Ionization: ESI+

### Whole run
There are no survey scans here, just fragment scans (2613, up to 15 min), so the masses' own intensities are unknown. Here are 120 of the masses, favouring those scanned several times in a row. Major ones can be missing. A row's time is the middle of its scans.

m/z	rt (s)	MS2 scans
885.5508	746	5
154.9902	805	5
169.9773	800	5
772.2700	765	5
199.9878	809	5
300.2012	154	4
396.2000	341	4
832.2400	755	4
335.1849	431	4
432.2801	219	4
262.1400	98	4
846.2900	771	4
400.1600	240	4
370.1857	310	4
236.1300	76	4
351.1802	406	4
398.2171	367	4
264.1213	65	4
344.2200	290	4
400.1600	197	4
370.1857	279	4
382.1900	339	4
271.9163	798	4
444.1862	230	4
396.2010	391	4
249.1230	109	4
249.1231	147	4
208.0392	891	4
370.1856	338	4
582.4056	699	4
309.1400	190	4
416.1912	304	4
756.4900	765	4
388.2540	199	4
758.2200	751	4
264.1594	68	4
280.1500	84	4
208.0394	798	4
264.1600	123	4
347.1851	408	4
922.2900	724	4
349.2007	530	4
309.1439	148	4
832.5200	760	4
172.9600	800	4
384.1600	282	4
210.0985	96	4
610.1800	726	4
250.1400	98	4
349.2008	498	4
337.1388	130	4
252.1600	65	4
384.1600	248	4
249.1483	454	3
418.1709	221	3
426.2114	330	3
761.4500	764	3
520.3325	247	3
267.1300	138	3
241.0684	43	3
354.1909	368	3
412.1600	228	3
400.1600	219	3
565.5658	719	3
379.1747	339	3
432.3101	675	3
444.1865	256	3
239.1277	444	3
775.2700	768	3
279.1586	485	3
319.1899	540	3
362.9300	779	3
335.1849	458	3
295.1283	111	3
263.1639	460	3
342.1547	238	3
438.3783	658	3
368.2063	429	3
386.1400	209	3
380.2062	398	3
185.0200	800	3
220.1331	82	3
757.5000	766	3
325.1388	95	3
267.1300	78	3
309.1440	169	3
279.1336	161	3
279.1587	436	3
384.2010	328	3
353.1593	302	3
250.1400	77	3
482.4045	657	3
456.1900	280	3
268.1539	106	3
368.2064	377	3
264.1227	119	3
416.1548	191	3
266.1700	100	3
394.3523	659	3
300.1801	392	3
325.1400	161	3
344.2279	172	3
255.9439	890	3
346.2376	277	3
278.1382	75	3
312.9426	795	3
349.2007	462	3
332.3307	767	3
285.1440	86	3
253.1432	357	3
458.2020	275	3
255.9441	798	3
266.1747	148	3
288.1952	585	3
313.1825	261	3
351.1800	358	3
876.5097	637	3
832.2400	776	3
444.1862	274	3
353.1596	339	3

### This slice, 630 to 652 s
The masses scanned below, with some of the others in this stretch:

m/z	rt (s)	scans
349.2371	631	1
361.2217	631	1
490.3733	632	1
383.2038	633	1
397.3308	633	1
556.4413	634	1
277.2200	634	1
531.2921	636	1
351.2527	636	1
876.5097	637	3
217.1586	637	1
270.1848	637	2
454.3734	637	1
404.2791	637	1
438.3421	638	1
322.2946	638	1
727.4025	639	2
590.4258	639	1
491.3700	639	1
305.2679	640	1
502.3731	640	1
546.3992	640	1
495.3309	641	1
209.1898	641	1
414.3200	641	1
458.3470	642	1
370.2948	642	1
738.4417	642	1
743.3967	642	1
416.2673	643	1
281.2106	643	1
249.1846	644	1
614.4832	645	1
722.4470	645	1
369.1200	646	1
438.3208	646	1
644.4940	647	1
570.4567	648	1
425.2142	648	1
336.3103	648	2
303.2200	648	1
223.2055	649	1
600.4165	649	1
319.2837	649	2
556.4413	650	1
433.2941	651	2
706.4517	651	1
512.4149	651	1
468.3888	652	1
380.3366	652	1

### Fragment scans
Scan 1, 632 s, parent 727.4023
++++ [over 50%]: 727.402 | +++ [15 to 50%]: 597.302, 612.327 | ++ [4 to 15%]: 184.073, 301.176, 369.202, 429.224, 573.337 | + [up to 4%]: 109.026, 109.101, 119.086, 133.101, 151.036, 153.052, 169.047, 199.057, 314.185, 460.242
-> Low-mass fragments fit 119.086 C9H11+, 109.101 C8H13+. Ranked ion formulas (unconfirmed): C39H60NaO11+ 0.14.

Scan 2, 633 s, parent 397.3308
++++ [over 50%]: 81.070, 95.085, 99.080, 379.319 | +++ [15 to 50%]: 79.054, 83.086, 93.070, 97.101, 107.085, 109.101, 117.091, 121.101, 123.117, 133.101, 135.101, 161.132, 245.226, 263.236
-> Likely the lipid MG 21:2 (C24H44O4, [M+H]+).
Annotated peaks: 79.054: C6H7+ | 81.070: C6H9+ | 83.086: C6H11+ | 93.070: C7H9+ | 95.085: C7H11+ | 97.101: C7H13+ | 99.080: C6H11O+ | 107.085: C8H11+ | 109.101: C8H13+ | 117.091: C6H13O2+ | 123.117: C9H15+ | 135.101: C6H15O3+ | 161.132: C12H17+ | 263.236: C18H31O+ (C6H14O3 lost) | 379.319: C24H43O3+ (H2O lost)

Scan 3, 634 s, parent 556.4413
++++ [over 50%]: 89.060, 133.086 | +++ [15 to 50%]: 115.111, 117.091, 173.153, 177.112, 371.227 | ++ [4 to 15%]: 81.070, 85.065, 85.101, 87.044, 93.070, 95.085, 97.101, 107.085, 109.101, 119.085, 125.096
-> [M+NH4]+ of C28H58O9; a weak lead is Octaethylene glycol monododecyl ether, CCCCCCCCCCCCOCCOCCOCCOCCOCCOCCOCCOCCO or something close to it. Class: Organooxygen compounds.
Annotated peaks: 81.070: C6H9+ | 85.065: C5H9O+ | 85.101: C6H13+ | 87.044: C4H7O2+ | 89.060: C4H9O2+ | 93.070: C7H9+ | 95.085: C7H11+ | 97.101: C7H13+ | 107.085: C8H11+ | 109.101: C8H13+ | 115.111: C7H15O+ | 117.091: C6H13O2+ | 119.085: C9H11+ | 125.096: C8H13O+ | 173.153: C10H21O2+ | 177.112: C8H17O4+ | 371.227: C16H35O9+ (C12H27N lost)

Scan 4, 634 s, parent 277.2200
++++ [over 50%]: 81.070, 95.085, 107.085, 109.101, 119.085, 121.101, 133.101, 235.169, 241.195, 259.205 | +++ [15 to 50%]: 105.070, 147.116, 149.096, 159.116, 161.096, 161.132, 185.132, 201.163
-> No annotation.

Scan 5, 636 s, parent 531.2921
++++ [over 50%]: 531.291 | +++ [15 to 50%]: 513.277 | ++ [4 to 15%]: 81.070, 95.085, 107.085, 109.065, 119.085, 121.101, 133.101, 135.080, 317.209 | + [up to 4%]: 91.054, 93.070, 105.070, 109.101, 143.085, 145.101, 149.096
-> Likely formula C28H44O8 ([M+Na]+, ion C28H44NaO8+). A better scan would help confirm this.
Annotated peaks: 81.070: C6H9+ | 91.054: C7H7+ | 93.070: C7H9+ | 95.085: C7H11+ | 105.070: C8H9+ | 107.085: C8H11+ | 109.065: C7H9O+ | 109.101: C8H13+ | 119.085: C9H11+ | 135.080: C9H11O+ | 143.085: C11H11+ | 149.096: C10H13O+ | 317.209: C18H30NaO3+ | 531.291: precursor

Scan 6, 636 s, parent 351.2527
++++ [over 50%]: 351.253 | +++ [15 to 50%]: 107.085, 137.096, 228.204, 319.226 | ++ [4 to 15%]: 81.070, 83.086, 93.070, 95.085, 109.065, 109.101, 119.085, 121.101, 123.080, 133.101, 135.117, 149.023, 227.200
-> Likely formula C21H34O4 ([M+H]+, ion C21H35O4+).
Annotated peaks: 81.070: C6H9+ | 83.086: C6H11+ | 93.070: C7H9+ | 95.085: C7H11+ | 107.085: C8H11+ | 109.065: C7H9O+ | 109.101: C8H13+ | 119.085: C9H11+ | 123.080: C8H11O+ | 135.117: C10H15+ | 137.096: C9H13O+ | 149.023: C8H5O3+ | 227.200: C14H27O2+ (C7H8O2 lost) | 319.226: C20H31O3+ (CH4O lost) | 351.253: precursor

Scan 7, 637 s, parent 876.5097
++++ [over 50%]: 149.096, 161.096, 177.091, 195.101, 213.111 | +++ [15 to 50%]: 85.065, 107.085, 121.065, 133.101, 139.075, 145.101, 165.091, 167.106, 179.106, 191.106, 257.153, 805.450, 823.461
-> [M+NH4]+ of C47H70O14; a weak lead is CC1=CC(C)CC2(C)CCC(O2)C23CCC(C)(CC(O2)C2OC(C)(CC2=O)C2OC4(CCCC(O4)C(C)C(=O)OC4CC(C5(O)OCCC(C)C5O)OC4C=C1)CCC2O)O3 or something close to it.
Annotated peaks: 85.065: C5H9O+ | 107.085: C8H11+ | 121.065: C8H9O+ | 139.075: C8H11O2+ | 149.096: C10H13O+ | 161.096: C11H13O+ | 165.091: C10H13O2+ | 167.106: C10H15O2+ | 177.091: C11H13O2+ | 179.106: C11H15O2+ | 191.106: C12H15O2+ | 195.101: C11H15O3+ | 213.111: C11H17O4+ | 257.153: C17H21O2+ | 805.450: C47H65O11+ | 823.461: C47H67O12+ (2 H2O + NH3 lost)

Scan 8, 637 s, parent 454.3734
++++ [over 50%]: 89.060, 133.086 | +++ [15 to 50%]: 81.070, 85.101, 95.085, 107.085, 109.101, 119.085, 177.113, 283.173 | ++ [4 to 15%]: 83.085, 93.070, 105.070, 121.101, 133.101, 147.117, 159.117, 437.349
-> Likely formula C23H48O7 ([M+NH4]+, ion C23H52NO7+). Class: Organooxygen compounds. A better scan would help confirm this.
Annotated peaks: 81.070: C6H9+ | 83.085: C6H11+ | 85.101: C6H13+ | 89.060: C4H9O2+ | 93.070: C7H9+ | 95.085: C7H11+ | 105.070: C8H9+ | 107.085: C8H11+ | 109.101: C8H13+ | 119.085: C9H11+ | 147.117: C11H15+ | 159.117: C12H15+
Structure candidates for C23H48O7 [M+NH4]+, most likely first: CCCCCCCCCCCOCCOCCOCCOCCOCCOCCO: 0.08 | CCCCCCCCCCOCC(C)OCCOCCOCCOCCOCCO (in silico): 0.08 | none of these: 0.84

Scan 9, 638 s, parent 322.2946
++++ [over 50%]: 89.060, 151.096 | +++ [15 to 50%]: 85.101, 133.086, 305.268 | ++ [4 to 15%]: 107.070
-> [M+NH4]+ of C17H36O4; a weak lead is 2-[2-(2-undecoxyethoxy)ethoxy]ethanol, CCCCCCCCCCCOCCOCCOCCO or something close to it.
Annotated peaks: 85.101: C6H13+ | 107.070: C4H11O3+ | 151.096: C6H15O4+ (C11H25N lost) | 305.268: C17H37O4+ (NH3 lost)

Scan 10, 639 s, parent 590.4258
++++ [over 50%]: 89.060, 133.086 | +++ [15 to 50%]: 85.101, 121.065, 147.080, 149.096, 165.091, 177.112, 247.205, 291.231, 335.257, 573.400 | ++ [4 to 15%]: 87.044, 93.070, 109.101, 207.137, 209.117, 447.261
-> [M+NH4]+ of C31H56O9; a weak lead is CCCCCCCCCc1ccc(OCCOCCOCCOCCOCCOCCOCCOCCO)cc1 or something close to it.
Annotated peaks: 85.101: C6H13+ | 87.044: C4H7O2+ | 93.070: C7H9+ | 109.101: C8H13+ | 121.065: C8H9O+ | 147.080: C10H11O+ | 149.096: C10H13O+ | 165.091: C10H13O2+ | 207.137: C13H19O2+ | 209.117: C12H17O3+ | 247.205: C17H27O+ | 291.231: C19H31O2+ | 573.400: C31H57O9+ (NH3 lost)
Structure candidates for C31H56O9 [M+NH4]+, most likely first: CCCCCCCCCc1ccc(OCCOCCOCCOCCOCCOCCOCCOCCO)cc1: 0.30 | CCCCCCC(C)(C)c1ccc(OCCOCCOCCOCCOCCOCCOCCOCCO)cc1: 0.20 | none of these: 0.50

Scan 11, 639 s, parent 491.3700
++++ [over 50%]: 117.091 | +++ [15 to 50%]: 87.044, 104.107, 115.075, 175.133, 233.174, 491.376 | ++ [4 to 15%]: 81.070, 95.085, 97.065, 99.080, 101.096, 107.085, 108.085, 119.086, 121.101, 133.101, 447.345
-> Low-mass fragments fit 119.086 C9H11+, 117.091 C6H13O2+, 115.075 C6H11O2+, 107.085 C8H11+, 104.107 C5H14NO+, 101.096 C6H13O+, 99.080 C6H11O+, 97.065 C6H9O+, 95.085 C7H11+, 87.044 C4H7O2+, 81.070 C6H9+. Often a marker: 104.107 (choline); isomers are possible.

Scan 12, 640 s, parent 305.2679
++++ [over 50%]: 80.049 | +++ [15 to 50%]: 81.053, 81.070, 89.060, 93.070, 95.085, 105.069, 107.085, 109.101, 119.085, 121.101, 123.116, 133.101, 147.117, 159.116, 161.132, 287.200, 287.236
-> Comes out with scan 9, and the two masses fit one molecule, C17H36O4, as [M+NH4]+ there and [M+H]+ here. The ion is then C17H37O4+.
Annotated peaks: 81.070: C6H9+ | 93.070: C7H9+ | 95.085: C7H11+ | 105.069: C8H9+ | 107.085: C8H11+ | 109.101: C8H13+ | 119.085: C9H11+ | 123.116: C9H15+ | 147.117: C11H15+ | 161.132: C12H17+
Structure candidates for C17H36O4 [M+H]+, most likely first: 2-[2-(2-undecoxyethoxy)ethoxy]ethanol, CCCCCCCCCCCOCCOCCOCCO: 0.49 | 2-[2-[2-(8-methyldecoxy)ethoxy]ethoxy]ethanol, CCC(C)CCCCCCCOCCOCCOCCO: 0.03 | 2-[2-[2-(2-methyldecoxy)ethoxy]ethoxy]ethanol, CCCCCCCCC(C)COCCOCCOCCO: 0.03 | none of these: 0.45

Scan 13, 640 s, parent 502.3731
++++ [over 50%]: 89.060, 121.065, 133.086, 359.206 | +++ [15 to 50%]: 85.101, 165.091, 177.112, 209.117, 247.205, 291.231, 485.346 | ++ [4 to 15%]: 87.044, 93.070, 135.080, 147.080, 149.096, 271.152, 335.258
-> Likely formula C27H48O7 ([M+NH4]+, ion C27H52NO7+). Class: Benzene and substituted derivatives.
Annotated peaks: 85.101: C6H13+ | 87.044: C4H7O2+ | 93.070: C7H9+ | 121.065: C8H9O+ | 135.080: C9H11O+ | 147.080: C10H11O+ | 149.096: C10H13O+ | 165.091: C10H13O2+ | 209.117: C12H17O3+ | 247.205: C17H27O+ | 359.206: C18H31O7+ (C9H21N lost) | 485.346: C27H49O7+ (NH3 lost)
Structure candidates for C27H48O7 [M+NH4]+, most likely first: CCCCCCC(C)(C)c1ccc(OCCOCCOCCOCCOCCOCCO)cc1: 0.21 | CCCCCCCCCc1ccc(OCCOCCOCCOCCOCCOCCO)cc1: 0.14 | none of these: 0.65

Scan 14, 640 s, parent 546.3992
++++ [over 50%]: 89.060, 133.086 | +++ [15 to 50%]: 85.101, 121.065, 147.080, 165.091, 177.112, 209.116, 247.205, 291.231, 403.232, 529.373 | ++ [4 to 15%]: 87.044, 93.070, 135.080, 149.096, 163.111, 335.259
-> [M+NH4]+ of C29H52O8; a weak lead is CCCCCCCCCc1ccc(OCCOCCOCCOCCOCCOCCOCCO)cc1 or something close to it. Class: Benzene and substituted derivatives.
Annotated peaks: 85.101: C6H13+ | 87.044: C4H7O2+ | 93.070: C7H9+ | 121.065: C8H9O+ | 135.080: C9H11O+ | 147.080: C10H11O+ | 149.096: C10H13O+ | 163.111: C11H15O+ | 165.091: C10H13O2+ | 209.116: C12H17O3+ | 247.205: C17H27O+ | 291.231: C19H31O2+ | 403.232: C20H35O8+ (C9H21N lost) | 529.373: C29H53O8+ (NH3 lost)
Structure candidates for C29H52O8 [M+NH4]+, most likely first: CCCCCCCCCc1ccc(OCCOCCOCCOCCOCCOCCOCCO)cc1: 0.22 | CCCCCCC(C)(C)c1ccc(OCCOCCOCCOCCOCCOCCOCCO)cc1: 0.18 | none of these: 0.60

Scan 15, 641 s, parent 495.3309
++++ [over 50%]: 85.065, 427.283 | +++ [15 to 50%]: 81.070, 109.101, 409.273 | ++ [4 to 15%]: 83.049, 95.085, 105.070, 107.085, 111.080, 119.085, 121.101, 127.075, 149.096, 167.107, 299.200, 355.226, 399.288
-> Likely formula C28H46O7 ([M+H]+, ion C28H47O7+).
Annotated peaks: 81.070: C6H9+ | 83.049: C5H7O+ | 85.065: C5H9O+ | 95.085: C7H11+ | 105.070: C8H9+ | 107.085: C8H11+ | 109.101: C8H13+ | 111.080: C7H11O+ | 119.085: C9H11+ | 127.075: C7H11O2+ | 149.096: C10H13O+ | 167.107: C10H15O2+ | 399.288: C26H39O3+ | 409.273: C27H37O3+ | 427.283: C27H39O4+

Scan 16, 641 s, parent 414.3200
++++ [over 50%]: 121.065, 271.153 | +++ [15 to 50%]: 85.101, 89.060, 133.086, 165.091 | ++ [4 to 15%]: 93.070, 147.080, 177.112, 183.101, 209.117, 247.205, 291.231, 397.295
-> Likely formula C23H40O5 ([M+NH4]+, ion C23H44NO5+).
Annotated peaks: 85.101: C6H13+ | 93.070: C7H9+ | 121.065: C8H9O+ | 147.080: C10H11O+ | 165.091: C10H13O2+ | 183.101: C10H15O3+ | 209.117: C12H17O3+ | 271.153: C14H23O5+ (C9H21N lost) | 397.295: C23H41O5+ (NH3 lost)

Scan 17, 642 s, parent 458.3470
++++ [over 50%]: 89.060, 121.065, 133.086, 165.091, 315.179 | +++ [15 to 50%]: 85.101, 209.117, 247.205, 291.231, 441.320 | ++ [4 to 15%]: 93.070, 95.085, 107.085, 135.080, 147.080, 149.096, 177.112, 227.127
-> Likely formula C25H44O6 ([M+NH4]+, ion C25H48NO6+).
Annotated peaks: 85.101: C6H13+ | 93.070: C7H9+ | 95.085: C7H11+ | 107.085: C8H11+ | 121.065: C8H9O+ | 135.080: C9H11O+ | 147.080: C10H11O+ | 149.096: C10H13O+ | 165.091: C10H13O2+ | 209.117: C12H17O3+ | 227.127: C12H19O4+ | 247.205: C17H27O+ | 315.179: C16H27O6+ (C9H21N lost) | 441.320: C25H45O6+ (NH3 lost)
Structure candidates for C25H44O6 [M+NH4]+, most likely first: CCCCCCC(C)(C)c1ccc(OCCOCCOCCOCCOCCO)cc1: 0.28 | CCCCCCCCCc1ccc(OCCOCCOCCOCCOCCO)cc1: 0.14 | none of these: 0.58

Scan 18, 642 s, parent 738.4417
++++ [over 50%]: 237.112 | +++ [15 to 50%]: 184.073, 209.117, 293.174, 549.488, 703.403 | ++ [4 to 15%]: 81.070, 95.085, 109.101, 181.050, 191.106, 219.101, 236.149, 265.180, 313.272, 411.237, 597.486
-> Precursor loses H2O + NH3 to 703.403. Ranked ion formulas (unconfirmed): C39H64NO12+ 0.70. Assuming C39H64NO12+: fragment formulas: 703.403 C39H59O11+, 411.237 C22H35O7+, 293.174 C17H25O4+, 265.180 C16H25O3+, 237.112 C13H17O4+, 236.149 C10H22NO5+, 219.101 C13H15O3+, 209.117 C12H17O3+, 191.106 C12H15O2+, 181.050 C9H9O4+, 109.101 C8H13+, 95.085 C7H11+, 81.070 C6H9+.

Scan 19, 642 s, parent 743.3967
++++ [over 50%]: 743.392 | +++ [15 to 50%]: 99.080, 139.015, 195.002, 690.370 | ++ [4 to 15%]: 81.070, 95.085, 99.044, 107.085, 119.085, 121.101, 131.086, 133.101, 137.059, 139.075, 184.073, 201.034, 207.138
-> Low-mass fragments fit 131.086 C10H11+, 119.085 C9H11+, 107.085 C8H11+, 99.080 C6H11O+, 99.044 C5H7O2+, 95.085 C7H11+, 81.070 C6H9+.

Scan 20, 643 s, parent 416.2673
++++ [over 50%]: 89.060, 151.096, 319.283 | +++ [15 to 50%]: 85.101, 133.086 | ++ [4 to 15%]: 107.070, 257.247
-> [M+NH4]+ of C18H38O7S; probably 2-[2-(2-dodecoxyethoxy)ethoxy]ethyl hydrogen sulfate, CCCCCCCCCCCCOCCOCCOCCOS(=O)(=O)O or a near isomer. Class: Organic sulfuric acids and derivatives.
Annotated peaks: 85.101: C6H13+ | 89.060: C4H9O2+ | 107.070: C4H11O3+ | 151.096: C6H15O4+ | 257.247: C16H33O2+ | 319.283: C18H39O4+ (H3NO3S lost)

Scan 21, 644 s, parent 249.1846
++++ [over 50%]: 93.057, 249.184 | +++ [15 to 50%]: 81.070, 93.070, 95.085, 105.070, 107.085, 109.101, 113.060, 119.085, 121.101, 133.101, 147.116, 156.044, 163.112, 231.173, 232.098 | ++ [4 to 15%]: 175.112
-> The ion is C16H25O2+.
Annotated peaks: 81.070: C6H9+ (C10H16O2 lost) | 93.070: C7H9+ (C9H16O2 lost) | 95.085: C7H11+ (C9H14O2 lost) | 105.070: C8H9+ (C8H16O2 lost) | 107.085: C8H11+ (C8H14O2 lost) | 109.101: C8H13+ (C8H12O2 lost) | 113.060: C6H9O2+ (C10H16 lost) | 119.085: C9H11+ (C7H14O2 lost) | 147.116: C11H15+ (C5H10O2 lost) | 163.112: C11H15O+ (C5H10O lost) | 175.112: C12H15O+ (C4H10O lost) | 231.173: C16H23O+ (H2O lost) | 249.184: precursor

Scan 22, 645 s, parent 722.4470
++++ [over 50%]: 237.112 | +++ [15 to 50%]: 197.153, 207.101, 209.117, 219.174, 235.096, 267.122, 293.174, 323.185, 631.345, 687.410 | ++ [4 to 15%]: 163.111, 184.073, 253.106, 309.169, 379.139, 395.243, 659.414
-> Likely formula C39H60O11 ([M+NH4]+, ion C39H64NO11+).
Annotated peaks: 163.111: C11H15O+ | 197.153: C12H21O2+ | 207.101: C12H15O3+ | 209.117: C12H17O3+ | 219.174: C15H23O+ | 235.096: C13H15O4+ | 237.112: C13H17O4+ | 253.106: C13H17O5+ | 267.122: C14H19O5+ | 293.174: C17H25O4+ | 309.169: C17H25O5+ | 323.185: C18H27O5+ | 379.139: C19H23O8+ | 395.243: C22H35O6+ | 659.414: C38H59O9+ (CH5NO2 lost) | 687.410: C39H59O10+ (H2O + NH3 lost)

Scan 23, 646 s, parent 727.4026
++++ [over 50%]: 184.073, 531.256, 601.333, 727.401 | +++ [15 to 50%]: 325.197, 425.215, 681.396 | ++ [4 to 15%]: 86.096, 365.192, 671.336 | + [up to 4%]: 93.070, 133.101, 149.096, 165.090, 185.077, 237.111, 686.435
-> Precursor loses CH2O2 to 681.396. Low-mass fragments fit 86.096 C5H12N+.

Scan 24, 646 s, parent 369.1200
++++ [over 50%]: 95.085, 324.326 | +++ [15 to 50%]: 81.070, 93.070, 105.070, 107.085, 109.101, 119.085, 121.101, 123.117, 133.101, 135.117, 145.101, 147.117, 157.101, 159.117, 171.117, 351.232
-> Low-mass fragments fit 171.117 C13H15+, 159.117 C12H15+, 157.101 C12H13+, 147.117 C11H15+, 135.117 C10H15+, 123.117 C9H15+, 119.085 C9H11+, 109.101 C8H13+, 107.085 C8H11+, 105.070 C8H9+, 95.085 C7H11+, 93.070 C7H9+, 81.070 C6H9+.

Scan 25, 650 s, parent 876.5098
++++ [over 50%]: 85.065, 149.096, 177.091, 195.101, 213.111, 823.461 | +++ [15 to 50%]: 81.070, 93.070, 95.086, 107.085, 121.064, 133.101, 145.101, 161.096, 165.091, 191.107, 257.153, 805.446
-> [M+NH4]+ of C47H70O14; a weak lead is CC1=CC(C)CC2(C)CCC(O2)C23CCC(C)(CC(O2)C2OC(C)(CC2=O)C2OC4(CCCC(O4)C(C)C(=O)OC4CC(C5(O)OCCC(C)C5O)OC4C=C1)CCC2O)O3 or something close to it.
Annotated peaks: 81.070: C6H9+ | 85.065: C5H9O+ | 93.070: C7H9+ | 95.086: C7H11+ | 107.085: C8H11+ | 121.064: C8H9O+ | 149.096: C10H13O+ | 161.096: C11H13O+ | 165.091: C10H13O2+ | 177.091: C11H13O2+ | 191.107: C12H15O2+ | 195.101: C11H15O3+ | 213.111: C11H17O4+ | 257.153: C17H21O2+ | 823.461: C47H67O12+ (2 H2O + NH3 lost)

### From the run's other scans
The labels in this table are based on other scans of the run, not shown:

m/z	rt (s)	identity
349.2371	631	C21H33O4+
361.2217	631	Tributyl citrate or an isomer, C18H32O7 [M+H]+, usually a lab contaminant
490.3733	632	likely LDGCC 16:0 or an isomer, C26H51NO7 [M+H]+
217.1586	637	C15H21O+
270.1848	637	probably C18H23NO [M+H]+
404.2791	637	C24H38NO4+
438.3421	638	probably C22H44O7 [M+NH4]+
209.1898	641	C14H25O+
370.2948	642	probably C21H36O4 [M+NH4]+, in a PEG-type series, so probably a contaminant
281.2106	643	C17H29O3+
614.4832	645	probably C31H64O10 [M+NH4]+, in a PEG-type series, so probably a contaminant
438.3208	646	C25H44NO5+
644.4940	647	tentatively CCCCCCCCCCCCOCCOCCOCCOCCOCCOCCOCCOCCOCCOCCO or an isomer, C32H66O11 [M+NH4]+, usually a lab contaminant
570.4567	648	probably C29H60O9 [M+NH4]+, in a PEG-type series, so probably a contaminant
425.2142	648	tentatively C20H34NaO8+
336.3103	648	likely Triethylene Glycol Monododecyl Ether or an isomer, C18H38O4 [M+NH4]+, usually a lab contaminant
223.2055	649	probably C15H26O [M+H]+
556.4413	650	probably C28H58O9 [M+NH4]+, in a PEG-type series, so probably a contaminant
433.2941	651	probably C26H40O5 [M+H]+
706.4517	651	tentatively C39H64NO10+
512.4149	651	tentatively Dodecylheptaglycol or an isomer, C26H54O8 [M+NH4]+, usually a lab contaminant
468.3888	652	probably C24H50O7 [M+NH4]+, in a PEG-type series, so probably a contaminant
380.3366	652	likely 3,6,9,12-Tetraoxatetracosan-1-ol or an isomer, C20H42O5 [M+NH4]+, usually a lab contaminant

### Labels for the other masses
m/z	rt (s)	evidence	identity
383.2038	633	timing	probably [M+Na]+ of the molecule that gives 361.2217 (Tributyl citrate or an isomer), usually a lab contaminant
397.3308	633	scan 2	likely MG 21:2, C24H44O4 [M+H]+
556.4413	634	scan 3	tentatively Octaethylene glycol monododecyl ether or an isomer, C28H58O9 [M+NH4]+, usually a lab contaminant
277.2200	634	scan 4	unknown
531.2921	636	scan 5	probably C28H44O8 [M+Na]+
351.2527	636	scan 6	probably C21H34O4 [M+H]+
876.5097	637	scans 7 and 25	tentatively CC1=CC(C)CC2(C)CCC(O2)C23CCC(C)(CC(O2)C2OC(C)(CC2=O)C2OC4(CCCC(O4)C(C)C(=O)OC4CC(C5(O)OCCC(C)C5O)OC4C=C1)CCC2O)O3 or an isomer, C47H70O14 [M+NH4]+
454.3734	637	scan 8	probably C23H48O7 [M+NH4]+
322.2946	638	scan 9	tentatively 2-[2-(2-undecoxyethoxy)ethoxy]ethanol or an isomer, C17H36O4 [M+NH4]+, usually a lab contaminant
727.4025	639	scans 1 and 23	unknown
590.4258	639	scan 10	tentatively CCCCCCCCCc1ccc(OCCOCCOCCOCCOCCOCCOCCOCCO)cc1 or an isomer, C31H56O9 [M+NH4]+, usually a lab contaminant
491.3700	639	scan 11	unknown
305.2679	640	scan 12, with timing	probably [M+H]+ of the molecule that gives 322.2946 (tentatively 2-[2-(2-undecoxyethoxy)ethoxy]ethanol or an isomer), usually a lab contaminant
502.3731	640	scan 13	probably C27H48O7 [M+NH4]+, in a PEG-type series, so probably a contaminant
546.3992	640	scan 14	tentatively CCCCCCCCCc1ccc(OCCOCCOCCOCCOCCOCCOCCO)cc1 or an isomer, C29H52O8 [M+NH4]+, usually a lab contaminant
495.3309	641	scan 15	probably C28H46O7 [M+H]+
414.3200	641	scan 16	probably C23H40O5 [M+NH4]+, in a PEG-type series, so probably a contaminant
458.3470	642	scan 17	probably C25H44O6 [M+NH4]+, in a PEG-type series, so probably a contaminant
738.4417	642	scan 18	unknown
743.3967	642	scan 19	unknown
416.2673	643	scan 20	likely 2-[2-(2-dodecoxyethoxy)ethoxy]ethyl hydrogen sulfate or an isomer, C18H38O7S [M+NH4]+, usually a lab contaminant
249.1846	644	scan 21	C16H25O2+
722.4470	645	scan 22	probably C39H60O11 [M+NH4]+
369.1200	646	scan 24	unknown
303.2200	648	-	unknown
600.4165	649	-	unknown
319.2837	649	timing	probably [M+H]+ of the molecule that gives 336.3103 (likely Triethylene Glycol Monododecyl Ether or an isomer), usually a lab contaminant

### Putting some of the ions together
- At 631 s, 2 masses probably come from one molecule, Tributyl citrate or an isomer (C18H32O7), usually a lab contaminant: 361.2217 [M+H]+ and 383.2038 [M+Na]+.
- At 638 s, 2 masses probably come from one molecule, tentatively 2-[2-(2-undecoxyethoxy)ethoxy]ethanol or an isomer (C17H36O4), usually a lab contaminant: 322.2946 [M+NH4]+ and 305.2679 [M+H]+.
- At 648 s, 2 masses probably come from one molecule, likely Triethylene Glycol Monododecyl Ether or an isomer (C18H38O4), usually a lab contaminant: 336.3103 [M+NH4]+ and 319.2837 [M+H]+.